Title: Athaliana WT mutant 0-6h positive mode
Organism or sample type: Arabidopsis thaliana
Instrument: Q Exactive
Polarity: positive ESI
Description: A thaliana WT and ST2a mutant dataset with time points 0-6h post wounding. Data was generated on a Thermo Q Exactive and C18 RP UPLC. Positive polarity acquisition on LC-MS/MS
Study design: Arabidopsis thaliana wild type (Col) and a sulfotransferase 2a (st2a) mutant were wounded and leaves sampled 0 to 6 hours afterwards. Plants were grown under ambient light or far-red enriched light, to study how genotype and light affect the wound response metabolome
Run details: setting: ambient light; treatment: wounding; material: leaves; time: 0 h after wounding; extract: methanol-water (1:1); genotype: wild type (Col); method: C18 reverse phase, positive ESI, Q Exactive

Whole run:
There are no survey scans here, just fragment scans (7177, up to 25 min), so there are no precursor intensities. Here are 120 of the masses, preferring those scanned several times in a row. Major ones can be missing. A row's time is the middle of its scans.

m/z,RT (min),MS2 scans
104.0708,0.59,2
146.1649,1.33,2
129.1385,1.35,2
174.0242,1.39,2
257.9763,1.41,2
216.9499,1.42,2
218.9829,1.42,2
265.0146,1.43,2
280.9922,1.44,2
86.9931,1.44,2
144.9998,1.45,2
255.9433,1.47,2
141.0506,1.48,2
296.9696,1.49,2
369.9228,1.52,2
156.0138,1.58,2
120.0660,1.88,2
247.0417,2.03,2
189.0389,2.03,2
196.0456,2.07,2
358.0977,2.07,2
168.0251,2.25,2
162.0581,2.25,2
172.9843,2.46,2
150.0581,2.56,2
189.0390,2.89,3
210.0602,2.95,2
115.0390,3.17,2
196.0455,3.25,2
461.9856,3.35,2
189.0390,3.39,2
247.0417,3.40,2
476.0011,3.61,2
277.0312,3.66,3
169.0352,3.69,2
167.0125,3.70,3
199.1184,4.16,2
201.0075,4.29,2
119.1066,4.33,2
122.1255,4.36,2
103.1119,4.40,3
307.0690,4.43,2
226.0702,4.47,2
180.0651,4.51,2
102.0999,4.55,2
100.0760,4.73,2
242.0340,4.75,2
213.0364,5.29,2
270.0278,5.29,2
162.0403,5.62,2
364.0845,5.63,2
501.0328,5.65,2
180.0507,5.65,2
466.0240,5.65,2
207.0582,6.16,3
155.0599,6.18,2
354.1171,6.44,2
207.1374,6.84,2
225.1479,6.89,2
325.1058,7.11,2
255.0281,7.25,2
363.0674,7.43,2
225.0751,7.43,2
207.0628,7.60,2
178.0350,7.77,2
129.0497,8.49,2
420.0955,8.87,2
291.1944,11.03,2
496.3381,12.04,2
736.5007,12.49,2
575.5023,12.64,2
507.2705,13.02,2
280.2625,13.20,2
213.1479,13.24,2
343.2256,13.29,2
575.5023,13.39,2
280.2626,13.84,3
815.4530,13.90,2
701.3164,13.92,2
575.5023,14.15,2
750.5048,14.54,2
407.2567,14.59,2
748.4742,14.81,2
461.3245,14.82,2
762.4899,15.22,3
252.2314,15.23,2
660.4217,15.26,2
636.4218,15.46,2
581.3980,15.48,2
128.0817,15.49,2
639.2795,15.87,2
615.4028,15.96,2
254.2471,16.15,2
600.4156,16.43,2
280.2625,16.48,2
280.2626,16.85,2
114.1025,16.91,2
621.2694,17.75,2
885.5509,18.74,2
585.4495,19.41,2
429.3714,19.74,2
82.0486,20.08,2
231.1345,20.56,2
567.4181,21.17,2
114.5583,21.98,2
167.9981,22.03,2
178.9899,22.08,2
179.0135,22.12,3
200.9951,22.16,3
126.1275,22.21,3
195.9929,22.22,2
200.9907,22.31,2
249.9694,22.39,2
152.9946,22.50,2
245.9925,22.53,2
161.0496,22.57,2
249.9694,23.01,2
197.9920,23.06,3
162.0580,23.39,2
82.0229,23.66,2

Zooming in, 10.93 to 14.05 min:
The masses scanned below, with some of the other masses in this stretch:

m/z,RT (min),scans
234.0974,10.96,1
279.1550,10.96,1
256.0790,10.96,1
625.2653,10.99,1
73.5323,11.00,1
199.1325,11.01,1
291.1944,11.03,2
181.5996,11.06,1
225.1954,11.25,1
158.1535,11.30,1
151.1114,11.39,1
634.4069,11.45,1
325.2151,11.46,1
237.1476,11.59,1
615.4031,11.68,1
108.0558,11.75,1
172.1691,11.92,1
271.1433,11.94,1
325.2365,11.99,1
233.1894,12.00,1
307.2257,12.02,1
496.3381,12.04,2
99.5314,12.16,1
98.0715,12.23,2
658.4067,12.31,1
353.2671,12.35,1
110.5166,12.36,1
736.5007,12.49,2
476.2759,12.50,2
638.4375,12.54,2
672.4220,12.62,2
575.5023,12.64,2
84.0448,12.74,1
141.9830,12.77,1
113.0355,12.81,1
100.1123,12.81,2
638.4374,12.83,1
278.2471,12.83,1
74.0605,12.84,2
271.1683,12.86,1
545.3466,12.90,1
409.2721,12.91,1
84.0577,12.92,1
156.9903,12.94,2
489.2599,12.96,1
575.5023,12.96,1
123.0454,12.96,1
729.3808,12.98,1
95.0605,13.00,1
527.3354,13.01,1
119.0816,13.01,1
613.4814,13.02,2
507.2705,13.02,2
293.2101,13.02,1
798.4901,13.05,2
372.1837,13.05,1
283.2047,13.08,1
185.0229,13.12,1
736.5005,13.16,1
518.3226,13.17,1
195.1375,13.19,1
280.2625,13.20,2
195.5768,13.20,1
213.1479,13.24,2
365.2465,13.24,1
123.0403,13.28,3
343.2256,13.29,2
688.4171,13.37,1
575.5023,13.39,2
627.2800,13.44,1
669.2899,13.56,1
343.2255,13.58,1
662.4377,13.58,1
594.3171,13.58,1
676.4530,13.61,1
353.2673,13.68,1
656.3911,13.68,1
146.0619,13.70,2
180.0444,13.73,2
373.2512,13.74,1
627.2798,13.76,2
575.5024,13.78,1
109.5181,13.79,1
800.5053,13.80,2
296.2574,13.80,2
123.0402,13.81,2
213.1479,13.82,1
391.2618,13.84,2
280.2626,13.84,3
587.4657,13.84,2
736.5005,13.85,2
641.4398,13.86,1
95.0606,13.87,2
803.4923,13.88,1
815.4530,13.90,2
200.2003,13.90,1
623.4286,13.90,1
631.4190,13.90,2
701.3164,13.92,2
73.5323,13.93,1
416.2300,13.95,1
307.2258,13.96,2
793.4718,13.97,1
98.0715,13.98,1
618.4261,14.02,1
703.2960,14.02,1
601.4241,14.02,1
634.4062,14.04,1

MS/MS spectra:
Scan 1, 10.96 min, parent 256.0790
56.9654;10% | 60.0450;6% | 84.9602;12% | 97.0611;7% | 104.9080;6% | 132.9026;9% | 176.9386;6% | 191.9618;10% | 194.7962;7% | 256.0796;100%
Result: Composition C10H19NNaOS2+; not identified further. This ion alone may not settle the call.

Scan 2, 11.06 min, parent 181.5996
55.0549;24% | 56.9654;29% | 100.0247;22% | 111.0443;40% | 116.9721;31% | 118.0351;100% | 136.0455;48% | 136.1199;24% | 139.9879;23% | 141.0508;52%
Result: Unknown.

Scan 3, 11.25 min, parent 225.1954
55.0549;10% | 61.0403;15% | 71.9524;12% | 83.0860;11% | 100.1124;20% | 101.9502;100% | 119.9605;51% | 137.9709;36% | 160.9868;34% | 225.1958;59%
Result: Composition C13H25N2O+; not identified further. Some main peaks are unassigned, so the spectrum may be mixed.

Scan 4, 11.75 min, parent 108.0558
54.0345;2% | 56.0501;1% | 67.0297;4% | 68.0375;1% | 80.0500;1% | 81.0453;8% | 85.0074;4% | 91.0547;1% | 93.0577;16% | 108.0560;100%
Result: Ion formula probably C5H6N3+.

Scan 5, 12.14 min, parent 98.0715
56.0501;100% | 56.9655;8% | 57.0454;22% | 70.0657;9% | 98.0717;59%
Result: C4H8N3+; most likely C4H7N3 as [M+H]+. No structure assigned.
Peaks:
  m/z 98.0717 C4H8N3+ precursor
  m/z 57.0454 C2H5N2+ (C2H3N lost)
  m/z 56.0501 C3H6N+ (CH2N2 lost)

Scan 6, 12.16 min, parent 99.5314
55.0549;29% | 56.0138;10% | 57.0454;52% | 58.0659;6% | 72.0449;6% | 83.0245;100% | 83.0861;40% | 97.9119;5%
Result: No annotation.

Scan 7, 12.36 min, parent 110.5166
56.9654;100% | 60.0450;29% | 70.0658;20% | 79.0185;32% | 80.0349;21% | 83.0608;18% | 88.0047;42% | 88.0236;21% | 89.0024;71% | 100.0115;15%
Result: Not annotated.

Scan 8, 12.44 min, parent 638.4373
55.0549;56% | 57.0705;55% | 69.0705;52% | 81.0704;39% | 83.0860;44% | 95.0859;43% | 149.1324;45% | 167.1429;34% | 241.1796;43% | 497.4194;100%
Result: Tentatively the lipid PE 27:0;O (C32H64NO9P, [M+H]+).
Peaks:
  m/z 497.4194 C30H57O5+ (C2H8NO4P lost)
  m/z 241.1796 C14H25O3+
  m/z 167.1429 C11H19O+
  m/z 149.1324 C11H17+
  m/z 95.0859 C7H11+
  m/z 83.0860 C6H11+
  m/z 81.0704 C6H9+
  m/z 69.0705 C5H9+
  m/z 57.0705 C4H9+
  m/z 55.0549 C4H7+

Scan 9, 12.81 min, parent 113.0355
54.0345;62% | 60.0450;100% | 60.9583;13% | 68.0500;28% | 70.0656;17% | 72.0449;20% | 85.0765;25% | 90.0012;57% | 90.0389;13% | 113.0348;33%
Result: C4H5N2O2+; most likely C4H4N2O2 as [M+H]+. No structure assigned. Some main peaks are unassigned, so the spectrum may be mixed.

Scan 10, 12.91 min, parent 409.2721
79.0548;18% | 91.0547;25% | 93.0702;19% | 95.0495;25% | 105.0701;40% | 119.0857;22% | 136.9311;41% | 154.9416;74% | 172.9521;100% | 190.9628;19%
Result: C27H37O3+; most likely C27H36O3 as [M+H]+. No structure assigned. A better scan would help confirm this.
Structure candidates for C27H36O3 [M+H]+, most likely first:
  Apo-10'-violaxanthal, CC(C=CC=O)=CC=CC=C(C)C=CC=C(C)C=CC12OC1(C)CC(O)CC2(C)C (20%)
  CC(C=CC=O)=CC=CC=C(C)C=CC=C(C)C1C=C2C(C)(C)CC(O)CC2(C)O1 (in silico) (5%)
  CC(=O)CCCC(C)(C)C(=O)C=CC(C)=CC=CC(C)=CC=CC=C(C)C=CC=O (3%)
  none of these (72%)
Peaks:
  m/z 119.0857 C9H11+
  m/z 105.0701 C8H9+
  m/z 95.0495 C6H7O+
  m/z 93.0702 C7H9+
  m/z 91.0547 C7H7+
  m/z 79.0548 C6H7+

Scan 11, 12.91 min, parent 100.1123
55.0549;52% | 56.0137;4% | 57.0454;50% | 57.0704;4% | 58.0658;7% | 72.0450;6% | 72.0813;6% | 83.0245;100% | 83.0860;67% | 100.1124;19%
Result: Ion formula probably C6H14N+.

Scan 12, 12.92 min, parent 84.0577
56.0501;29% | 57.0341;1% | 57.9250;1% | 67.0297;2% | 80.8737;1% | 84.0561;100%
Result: C3H6N3+; most likely C3H5N3 as [M+H]+. No structure assigned.

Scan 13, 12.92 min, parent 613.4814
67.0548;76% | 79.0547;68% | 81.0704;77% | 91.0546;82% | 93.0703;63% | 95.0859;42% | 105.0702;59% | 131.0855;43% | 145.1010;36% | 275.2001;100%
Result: Ion formula probably C39H65O5+.
Peaks:
  m/z 275.2001 C18H27O2+
  m/z 145.1010 C11H13+
  m/z 131.0855 C10H11+
  m/z 105.0702 C8H9+
  m/z 95.0859 C7H11+
  m/z 93.0703 C7H9+
  m/z 91.0546 C7H7+
  m/z 81.0704 C6H9+
  m/z 79.0547 C6H7+
  m/z 67.0548 C5H7+

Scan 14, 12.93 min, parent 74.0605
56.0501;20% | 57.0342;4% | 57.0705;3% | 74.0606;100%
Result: Ion formula probably C3H8NO+.
Structure candidates for C3H7NO [M+H]+, most likely first:
  2-aminoprop-2-en-1-ol, C=C(N)CO (15%)
  N-Methylacetamide, CNC(C)=O (11%)
  Propanamide, CCC(N)=O (9%)
  3-aminoprop-2-en-1-ol, NC=CCO (8%)
  Aminoacetone, CC(=O)CN (7%)
  none of these (50%)
Peaks:
  m/z 74.0606 C3H8NO+ precursor
  m/z 57.0342 C3H5O+ (NH3 lost)
  m/z 56.0501 C3H6N+ (H2O lost)

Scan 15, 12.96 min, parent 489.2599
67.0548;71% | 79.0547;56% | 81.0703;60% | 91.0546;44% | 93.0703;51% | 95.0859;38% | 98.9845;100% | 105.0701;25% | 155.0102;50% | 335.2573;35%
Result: Ion formula probably C24H42O8P+.
Peaks:
  m/z 155.0102 C3H8O5P+
  m/z 105.0701 C8H9+
  m/z 98.9845 H4O4P+
  m/z 95.0859 C7H11+
  m/z 93.0703 C7H9+
  m/z 91.0546 C7H7+
  m/z 81.0703 C6H9+
  m/z 79.0547 C6H7+
  m/z 67.0548 C5H7+

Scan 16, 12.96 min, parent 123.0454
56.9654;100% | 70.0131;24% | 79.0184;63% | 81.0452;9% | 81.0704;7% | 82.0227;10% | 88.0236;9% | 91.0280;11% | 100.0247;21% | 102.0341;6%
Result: Fragments with one fitting formula: 79.0184 C5H3O+.

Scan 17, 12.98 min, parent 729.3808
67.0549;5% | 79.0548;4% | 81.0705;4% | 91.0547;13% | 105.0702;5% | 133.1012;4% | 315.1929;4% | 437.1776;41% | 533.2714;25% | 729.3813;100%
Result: Fragments with one fitting formula: 133.1012 C10H13+, 105.0702 C8H9+, 91.0547 C7H7+, 81.0705 C6H9+, 79.0548 C6H7+, 67.0549 C5H7+. Possible markers: 91.0547 (benzyl or tropylium). Tentative formulas, best first: C38H58NaO12+ 0.10.

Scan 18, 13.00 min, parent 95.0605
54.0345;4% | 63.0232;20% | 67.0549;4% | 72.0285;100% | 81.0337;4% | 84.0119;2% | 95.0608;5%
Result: Ion formula probably C5H7N2+. This spectrum alone may not be enough to confirm it. Some main peaks are unassigned, so the spectrum may be mixed.

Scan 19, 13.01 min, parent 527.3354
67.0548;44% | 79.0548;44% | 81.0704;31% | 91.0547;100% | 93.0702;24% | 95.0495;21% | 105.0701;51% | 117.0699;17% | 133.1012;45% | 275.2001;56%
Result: Ion formula probably C32H47O6+.
Peaks:
  m/z 275.2001 C18H27O2+
  m/z 133.1012 C10H13+
  m/z 117.0699 C9H9+
  m/z 105.0701 C8H9+
  m/z 95.0495 C6H7O+
  m/z 93.0702 C7H9+
  m/z 91.0547 C7H7+
  m/z 81.0704 C6H9+
  m/z 79.0548 C6H7+
  m/z 67.0548 C5H7+

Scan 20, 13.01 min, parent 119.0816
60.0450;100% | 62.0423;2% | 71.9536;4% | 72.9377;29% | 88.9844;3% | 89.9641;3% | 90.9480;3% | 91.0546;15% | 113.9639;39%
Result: Ion formula probably C4H11N2O2+.
Peaks:
  m/z 60.0450 C2H6NO+ (C2H5NO lost)

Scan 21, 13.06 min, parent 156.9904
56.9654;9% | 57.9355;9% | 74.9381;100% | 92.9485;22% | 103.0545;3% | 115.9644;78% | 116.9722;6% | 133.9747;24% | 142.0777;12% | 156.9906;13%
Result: Reads as inorganic or metal-containing ion.

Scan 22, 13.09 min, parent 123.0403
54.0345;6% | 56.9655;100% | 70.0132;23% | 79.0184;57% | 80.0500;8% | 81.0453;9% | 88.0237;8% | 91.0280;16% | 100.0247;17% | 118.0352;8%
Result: Fragments with one fitting formula: 54.0345 C3H4N+.

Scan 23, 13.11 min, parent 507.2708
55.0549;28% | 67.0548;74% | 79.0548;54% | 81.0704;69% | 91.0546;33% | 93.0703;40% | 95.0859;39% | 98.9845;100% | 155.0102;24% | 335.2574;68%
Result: Likely the lipid LPG 18:3 (C24H43O9P, [M+H]+).
Peaks:
  m/z 335.2574 C21H35O3+ (C3H9O6P lost)
  m/z 155.0102 C3H8O5P+
  m/z 98.9845 H4O4P+
  m/z 95.0859 C7H11+
  m/z 93.0703 C7H9+
  m/z 91.0546 C7H7+
  m/z 81.0704 C6H9+
  m/z 79.0548 C6H7+
  m/z 67.0548 C5H7+
  m/z 55.0549 C4H7+

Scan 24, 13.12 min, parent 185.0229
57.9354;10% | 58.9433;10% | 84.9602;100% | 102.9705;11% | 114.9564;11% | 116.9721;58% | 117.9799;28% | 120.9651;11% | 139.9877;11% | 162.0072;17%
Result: Reads as inorganic or metal-containing ion.

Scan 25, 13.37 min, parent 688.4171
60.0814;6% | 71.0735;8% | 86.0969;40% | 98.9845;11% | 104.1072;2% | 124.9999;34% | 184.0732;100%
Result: Ion formula probably C33H64NNaO10P+.
Peaks:
  m/z 86.0969 C5H12N+
  m/z 60.0814 C3H10N+

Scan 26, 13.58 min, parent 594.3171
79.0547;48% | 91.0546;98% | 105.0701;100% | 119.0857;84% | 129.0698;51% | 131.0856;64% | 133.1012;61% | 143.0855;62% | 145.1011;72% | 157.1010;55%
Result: Fragments with one fitting formula: 157.1010 C12H13+, 145.1011 C11H13+, 143.0855 C11H11+, 133.1012 C10H13+, 131.0856 C10H11+, 129.0698 C10H9+, 119.0857 C9H11+, 105.0701 C8H9+, 91.0546 C7H7+, 79.0547 C6H7+. Possible markers: 91.0546 (benzyl or tropylium).

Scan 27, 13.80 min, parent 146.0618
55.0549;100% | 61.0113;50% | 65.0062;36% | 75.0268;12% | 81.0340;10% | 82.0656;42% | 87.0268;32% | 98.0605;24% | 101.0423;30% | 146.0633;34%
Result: C6H12NOS+; most likely C6H11NOS as [M+H]+. No structure assigned.
Peaks:
  m/z 146.0633 C6H12NOS+ precursor
  m/z 101.0423 C5H9S+ (CH3NO lost)
  m/z 98.0605 C5H8NO+ (CH4S lost)
  m/z 87.0268 C4H7S+ (C2H5NO lost)
  m/z 82.0656 C5H8N+ (CH4OS lost)
  m/z 81.0340 C5H5O+
  m/z 75.0268 C3H7S+ (C3H5NO lost)
  m/z 65.0062 CH5OS+ (C5H7N lost)
  m/z 61.0113 C2H5S+ (C4H7NO lost)
  m/z 55.0549 C4H7+ (C2H5NOS lost)

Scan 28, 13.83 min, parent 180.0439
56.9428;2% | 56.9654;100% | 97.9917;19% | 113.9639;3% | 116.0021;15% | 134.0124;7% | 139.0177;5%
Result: Reads as calcium adduct ion (CaC6H10N3O+).

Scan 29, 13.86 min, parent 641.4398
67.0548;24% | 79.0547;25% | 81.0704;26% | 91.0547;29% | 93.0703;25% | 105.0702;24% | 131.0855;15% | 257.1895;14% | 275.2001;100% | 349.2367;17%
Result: C39H61O7+; most likely C39H60O7 as [M+H]+. No structure assigned.
Structure candidates for C39H60O7 [M+H]+, most likely first:
  CCC=CCC1C(=O)C=CC1CCCCCCCC(=O)OCC(CO)OC(=O)CCCCCCCC1C=CC(=O)C1CC=CCC (in silico) (13%)
  CCC=CCC1C(=O)C=CC1CCCCCCCC(=O)OCC(O)COC(=O)CCCCCCCC1C=CC(=O)C1CC=CCC (in silico) (4%)
  none of these (83%)
Peaks:
  m/z 349.2367 C21H33O4+
  m/z 275.2001 C18H27O2+
  m/z 257.1895 C18H25O+
  m/z 131.0855 C10H11+
  m/z 105.0702 C8H9+
  m/z 93.0703 C7H9+
  m/z 91.0547 C7H7+
  m/z 81.0704 C6H9+
  m/z 79.0547 C6H7+
  m/z 67.0548 C5H7+

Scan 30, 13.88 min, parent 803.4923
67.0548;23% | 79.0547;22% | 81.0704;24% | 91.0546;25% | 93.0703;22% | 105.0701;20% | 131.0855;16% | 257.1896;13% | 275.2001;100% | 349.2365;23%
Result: Fragments with one fitting formula: 131.0855 C10H11+, 105.0701 C8H9+, 93.0703 C7H9+, 91.0546 C7H7+, 81.0704 C6H9+, 79.0547 C6H7+, 67.0548 C5H7+. Possible markers: 91.0546 (benzyl or tropylium).

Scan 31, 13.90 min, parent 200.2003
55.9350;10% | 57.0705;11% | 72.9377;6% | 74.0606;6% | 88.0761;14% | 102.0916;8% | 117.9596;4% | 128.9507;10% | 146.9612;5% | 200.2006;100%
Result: Tentatively Dodecanamide, CCCCCCCCCCCC(N)=O or a related isomer (C12H25NO, [M+H]+).

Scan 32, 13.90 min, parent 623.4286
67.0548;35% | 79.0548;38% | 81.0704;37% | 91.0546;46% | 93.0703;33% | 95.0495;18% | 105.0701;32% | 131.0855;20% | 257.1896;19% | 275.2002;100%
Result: Appears at about the same time as scan 29, and the two masses fit one molecule, C39H60O7, as [M+H]+ there and [M+H-H2O]+ here. So this ion is probably C39H59O6+.
Peaks:
  m/z 275.2002 C18H27O2+
  m/z 257.1896 C18H25O+
  m/z 131.0855 C10H11+
  m/z 105.0701 C8H9+
  m/z 95.0495 C6H7O+
  m/z 93.0703 C7H9+
  m/z 91.0546 C7H7+
  m/z 81.0704 C6H9+
  m/z 79.0548 C6H7+
  m/z 67.0548 C5H7+

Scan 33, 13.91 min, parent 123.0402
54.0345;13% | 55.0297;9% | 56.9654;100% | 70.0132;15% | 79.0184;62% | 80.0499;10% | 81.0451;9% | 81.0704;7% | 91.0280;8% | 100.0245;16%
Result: Fragments with one fitting formula: 55.0297 C2H3N2+, 54.0345 C3H4N+.

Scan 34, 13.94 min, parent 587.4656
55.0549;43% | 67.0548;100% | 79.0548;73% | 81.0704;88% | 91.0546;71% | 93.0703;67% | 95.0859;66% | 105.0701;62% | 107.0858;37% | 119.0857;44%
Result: Ion formula probably C37H63O5+.
Peaks:
  m/z 119.0857 C9H11+
  m/z 107.0858 C8H11+
  m/z 105.0701 C8H9+
  m/z 95.0859 C7H11+
  m/z 93.0703 C7H9+
  m/z 91.0546 C7H7+
  m/z 81.0704 C6H9+
  m/z 79.0548 C6H7+
  m/z 67.0548 C5H7+
  m/z 55.0549 C4H7+

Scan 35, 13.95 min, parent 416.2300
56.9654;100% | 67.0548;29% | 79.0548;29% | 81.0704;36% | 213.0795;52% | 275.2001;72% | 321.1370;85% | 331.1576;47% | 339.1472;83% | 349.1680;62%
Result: Fragments with one fitting formula: 81.0704 C6H9+, 79.0548 C6H7+, 67.0548 C5H7+.

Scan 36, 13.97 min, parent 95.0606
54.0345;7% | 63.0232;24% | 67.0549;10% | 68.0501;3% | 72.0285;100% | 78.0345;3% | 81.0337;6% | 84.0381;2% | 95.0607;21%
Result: Ion formula probably C5H7N2+. This spectrum alone may not be enough to confirm it. Some main peaks are unassigned, so the spectrum may be mixed.

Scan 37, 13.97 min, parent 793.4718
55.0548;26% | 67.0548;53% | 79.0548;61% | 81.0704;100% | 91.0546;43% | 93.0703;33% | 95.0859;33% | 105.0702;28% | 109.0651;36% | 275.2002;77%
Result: Ion formula probably C43H69O13+. This ion alone may not settle the call.
Peaks:
  m/z 275.2002 C18H27O2+
  m/z 109.0651 C7H9O+
  m/z 105.0702 C8H9+
  m/z 95.0859 C7H11+
  m/z 93.0703 C7H9+
  m/z 91.0546 C7H7+
  m/z 81.0704 C6H9+
  m/z 79.0548 C6H7+
  m/z 67.0548 C5H7+
  m/z 55.0548 C4H7+

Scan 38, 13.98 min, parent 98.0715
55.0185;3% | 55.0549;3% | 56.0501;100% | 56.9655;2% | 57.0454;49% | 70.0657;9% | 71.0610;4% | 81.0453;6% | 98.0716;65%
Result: Ion formula probably C4H8N3+.
Peaks:
  m/z 98.0716 C4H8N3+ precursor
  m/z 81.0453 C4H5N2+ (NH3 lost)
  m/z 57.0454 C2H5N2+ (C2H3N lost)
  m/z 56.0501 C3H6N+ (CH2N2 lost)

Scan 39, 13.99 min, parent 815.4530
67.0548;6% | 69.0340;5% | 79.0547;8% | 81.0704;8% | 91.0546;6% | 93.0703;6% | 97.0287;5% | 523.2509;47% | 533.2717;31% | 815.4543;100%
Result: C43H68NaO13+; most likely C43H68O13 as [M+Na]+. No structure assigned.
Peaks:
  m/z 815.4543 C43H68NaO13+ precursor
  m/z 533.2717 C27H42NaO9+
  m/z 523.2509 C25H40NaO10+
  m/z 97.0287 C5H5O2+
  m/z 93.0703 C7H9+
  m/z 91.0546 C7H7+
  m/z 81.0704 C6H9+
  m/z 79.0547 C6H7+
  m/z 69.0340 C4H5O+
  m/z 67.0548 C5H7+

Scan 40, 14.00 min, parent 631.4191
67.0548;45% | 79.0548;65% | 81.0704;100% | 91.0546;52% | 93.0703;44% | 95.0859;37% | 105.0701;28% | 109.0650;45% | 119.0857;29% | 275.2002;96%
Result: Ion formula probably C37H59O8+.
Peaks:
  m/z 275.2002 C18H27O2+
  m/z 119.0857 C9H11+
  m/z 109.0650 C7H9O+
  m/z 105.0701 C8H9+
  m/z 95.0859 C7H11+
  m/z 93.0703 C7H9+
  m/z 91.0546 C7H7+
  m/z 81.0704 C6H9+
  m/z 79.0548 C6H7+
  m/z 67.0548 C5H7+

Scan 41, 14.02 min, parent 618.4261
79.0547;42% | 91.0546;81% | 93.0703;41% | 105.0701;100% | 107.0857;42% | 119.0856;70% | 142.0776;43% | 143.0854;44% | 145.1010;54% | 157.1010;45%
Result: Fragments with one fitting formula: 157.1010 C12H13+, 145.1010 C11H13+, 143.0854 C11H11+, 119.0856 C9H11+, 107.0857 C8H11+, 105.0701 C8H9+, 93.0703 C7H9+, 91.0546 C7H7+, 79.0547 C6H7+. Possible markers: 91.0546 (benzyl or tropylium). Tentative formulas, best first: C36H61NO5P+ 0.22.

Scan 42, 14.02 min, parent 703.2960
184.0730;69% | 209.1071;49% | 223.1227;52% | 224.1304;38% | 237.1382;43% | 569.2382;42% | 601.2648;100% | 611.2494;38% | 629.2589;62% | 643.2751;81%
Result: No confident match or formula.

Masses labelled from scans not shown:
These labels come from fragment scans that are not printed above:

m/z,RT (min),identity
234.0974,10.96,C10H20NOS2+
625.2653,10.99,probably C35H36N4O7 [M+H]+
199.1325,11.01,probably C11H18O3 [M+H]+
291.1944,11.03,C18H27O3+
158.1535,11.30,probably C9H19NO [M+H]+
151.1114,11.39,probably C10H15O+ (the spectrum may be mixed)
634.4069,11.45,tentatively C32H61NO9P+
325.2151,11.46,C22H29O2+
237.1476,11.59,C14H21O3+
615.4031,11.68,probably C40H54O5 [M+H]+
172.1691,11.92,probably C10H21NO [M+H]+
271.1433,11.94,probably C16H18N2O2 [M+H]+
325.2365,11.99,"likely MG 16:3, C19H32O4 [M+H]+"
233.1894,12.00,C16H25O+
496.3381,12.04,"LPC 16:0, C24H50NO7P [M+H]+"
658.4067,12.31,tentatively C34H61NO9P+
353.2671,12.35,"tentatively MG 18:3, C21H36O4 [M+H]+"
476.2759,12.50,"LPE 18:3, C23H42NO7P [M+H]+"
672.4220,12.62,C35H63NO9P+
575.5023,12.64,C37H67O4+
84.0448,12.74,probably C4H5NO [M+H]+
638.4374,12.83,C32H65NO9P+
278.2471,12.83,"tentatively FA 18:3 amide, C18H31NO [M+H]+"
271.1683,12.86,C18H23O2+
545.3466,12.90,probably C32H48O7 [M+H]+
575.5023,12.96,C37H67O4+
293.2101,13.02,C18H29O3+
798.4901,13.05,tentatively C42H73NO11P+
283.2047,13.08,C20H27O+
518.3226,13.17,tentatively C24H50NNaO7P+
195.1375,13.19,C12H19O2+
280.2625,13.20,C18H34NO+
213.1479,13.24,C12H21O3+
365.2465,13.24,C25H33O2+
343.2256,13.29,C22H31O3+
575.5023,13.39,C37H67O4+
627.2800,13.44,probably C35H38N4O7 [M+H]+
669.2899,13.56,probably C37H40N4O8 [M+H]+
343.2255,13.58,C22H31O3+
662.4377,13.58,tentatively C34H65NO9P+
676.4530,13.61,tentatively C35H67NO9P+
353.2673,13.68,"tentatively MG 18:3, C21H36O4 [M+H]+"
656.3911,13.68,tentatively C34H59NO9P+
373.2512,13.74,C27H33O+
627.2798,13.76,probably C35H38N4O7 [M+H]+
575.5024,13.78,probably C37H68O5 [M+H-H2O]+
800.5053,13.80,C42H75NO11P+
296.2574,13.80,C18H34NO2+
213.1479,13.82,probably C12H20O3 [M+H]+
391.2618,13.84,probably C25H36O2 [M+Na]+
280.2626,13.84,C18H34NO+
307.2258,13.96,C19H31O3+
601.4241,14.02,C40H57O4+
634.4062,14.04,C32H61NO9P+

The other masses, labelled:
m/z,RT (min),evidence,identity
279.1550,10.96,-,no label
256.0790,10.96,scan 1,probably C10H19NNaOS2+
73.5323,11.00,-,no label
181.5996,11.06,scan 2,no label
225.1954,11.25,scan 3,probably C13H25N2O+ (the spectrum may be mixed)
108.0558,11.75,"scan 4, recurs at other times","tentatively C5H6N3+ (perhaps background, or a peak's tail)"
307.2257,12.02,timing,probably [M+H-H2O]+ of the molecule that gives 325.2365 (likely MG 16:3)
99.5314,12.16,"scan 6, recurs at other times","no label (perhaps background, or a peak's tail)"
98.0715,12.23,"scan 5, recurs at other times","probably C4H7N3 [M+H]+ (perhaps background, or a peak's tail)"
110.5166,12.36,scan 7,no label
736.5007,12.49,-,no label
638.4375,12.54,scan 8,"tentatively PE 27:0;O, C32H64NO9P [M+H]+"
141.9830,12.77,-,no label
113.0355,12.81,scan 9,probably C4H4N2O2 [M+H]+ (the spectrum may be mixed)
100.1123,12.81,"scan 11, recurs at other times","tentatively C6H14N+ (perhaps background, or a peak's tail)"
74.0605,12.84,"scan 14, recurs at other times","tentatively C3H8NO+ (perhaps background, or a peak's tail)"
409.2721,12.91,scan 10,probably C27H36O3 [M+H]+
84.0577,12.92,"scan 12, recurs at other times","probably C3H5N3 [M+H]+ (perhaps background, or a peak's tail)"
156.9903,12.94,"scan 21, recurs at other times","probably an inorganic or metal-containing ion (perhaps background, or a peak's tail)"
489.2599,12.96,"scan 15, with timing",probably [M+H-H2O]+ of the molecule that gives 507.2705 (likely LPG 18:3)
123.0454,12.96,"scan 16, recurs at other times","no label (perhaps background, or a peak's tail)"
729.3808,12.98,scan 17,no label
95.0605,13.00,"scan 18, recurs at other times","tentatively C5H7N2+ (the spectrum may be mixed) (perhaps background, or a peak's tail)"
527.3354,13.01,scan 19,tentatively C32H47O6+
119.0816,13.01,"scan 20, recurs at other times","tentatively C4H11N2O2+ (perhaps background, or a peak's tail)"
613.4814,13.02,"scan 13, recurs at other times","tentatively C39H65O5+ (perhaps background, or a peak's tail)"
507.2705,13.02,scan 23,"likely LPG 18:3, C24H43O9P [M+H]+"
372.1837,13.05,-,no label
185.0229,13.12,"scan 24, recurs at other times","probably an inorganic or metal-containing ion (perhaps background, or a peak's tail)"
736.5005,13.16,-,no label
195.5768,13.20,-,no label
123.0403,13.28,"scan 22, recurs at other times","no label (perhaps background, or a peak's tail)"
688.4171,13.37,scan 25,tentatively C33H64NNaO10P+
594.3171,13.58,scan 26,no label
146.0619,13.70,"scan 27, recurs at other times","probably C6H11NOS [M+H]+ (perhaps background, or a peak's tail)"
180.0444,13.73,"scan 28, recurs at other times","probably a calcium adduct ion (perhaps background, or a peak's tail)"
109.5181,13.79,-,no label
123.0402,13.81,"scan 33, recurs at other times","no label (perhaps background, or a peak's tail)"
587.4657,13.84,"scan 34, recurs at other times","tentatively C37H63O5+ (perhaps background, or a peak's tail)"
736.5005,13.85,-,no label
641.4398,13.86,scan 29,probably C39H60O7 [M+H]+
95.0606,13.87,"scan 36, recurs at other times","tentatively C5H7N2+ (the spectrum may be mixed) (perhaps background, or a peak's tail)"
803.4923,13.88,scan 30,no label
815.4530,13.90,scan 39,probably C43H68O13 [M+Na]+
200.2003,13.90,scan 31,"tentatively Dodecanamide or an isomer, C12H25NO [M+H]+, usually a lab contaminant"
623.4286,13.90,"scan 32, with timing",probably [M+H-H2O]+ of the molecule that gives 641.4398 (C39H60O7)
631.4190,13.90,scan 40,tentatively C37H59O8+
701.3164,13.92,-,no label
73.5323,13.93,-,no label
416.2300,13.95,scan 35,no label
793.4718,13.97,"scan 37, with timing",probably [M+H]+ of the molecule that gives 815.4530 (C43H68O13)
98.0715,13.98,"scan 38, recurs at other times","tentatively C4H8N3+ (perhaps background, or a peak's tail)"
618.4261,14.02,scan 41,no label
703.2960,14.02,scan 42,no label

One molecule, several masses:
- At 11.99 min, 2 masses probably come from one molecule, likely MG 16:3 (C19H32O4): 325.2365 [M+H]+ and 307.2257 [M+H-H2O]+.
- At 13.02 min, 2 masses probably come from one molecule, likely LPG 18:3 (C24H43O9P): 507.2705 [M+H]+ and 489.2599 [M+H-H2O]+.
- At 13.86 min, 2 masses probably come from one molecule, C39H60O7: 641.4398 [M+H]+ and 623.4286 [M+H-H2O]+.
- At 13.90 min, 2 masses probably come from one molecule, C43H68O13: 815.4530 [M+Na]+ and 793.4718 [M+H]+.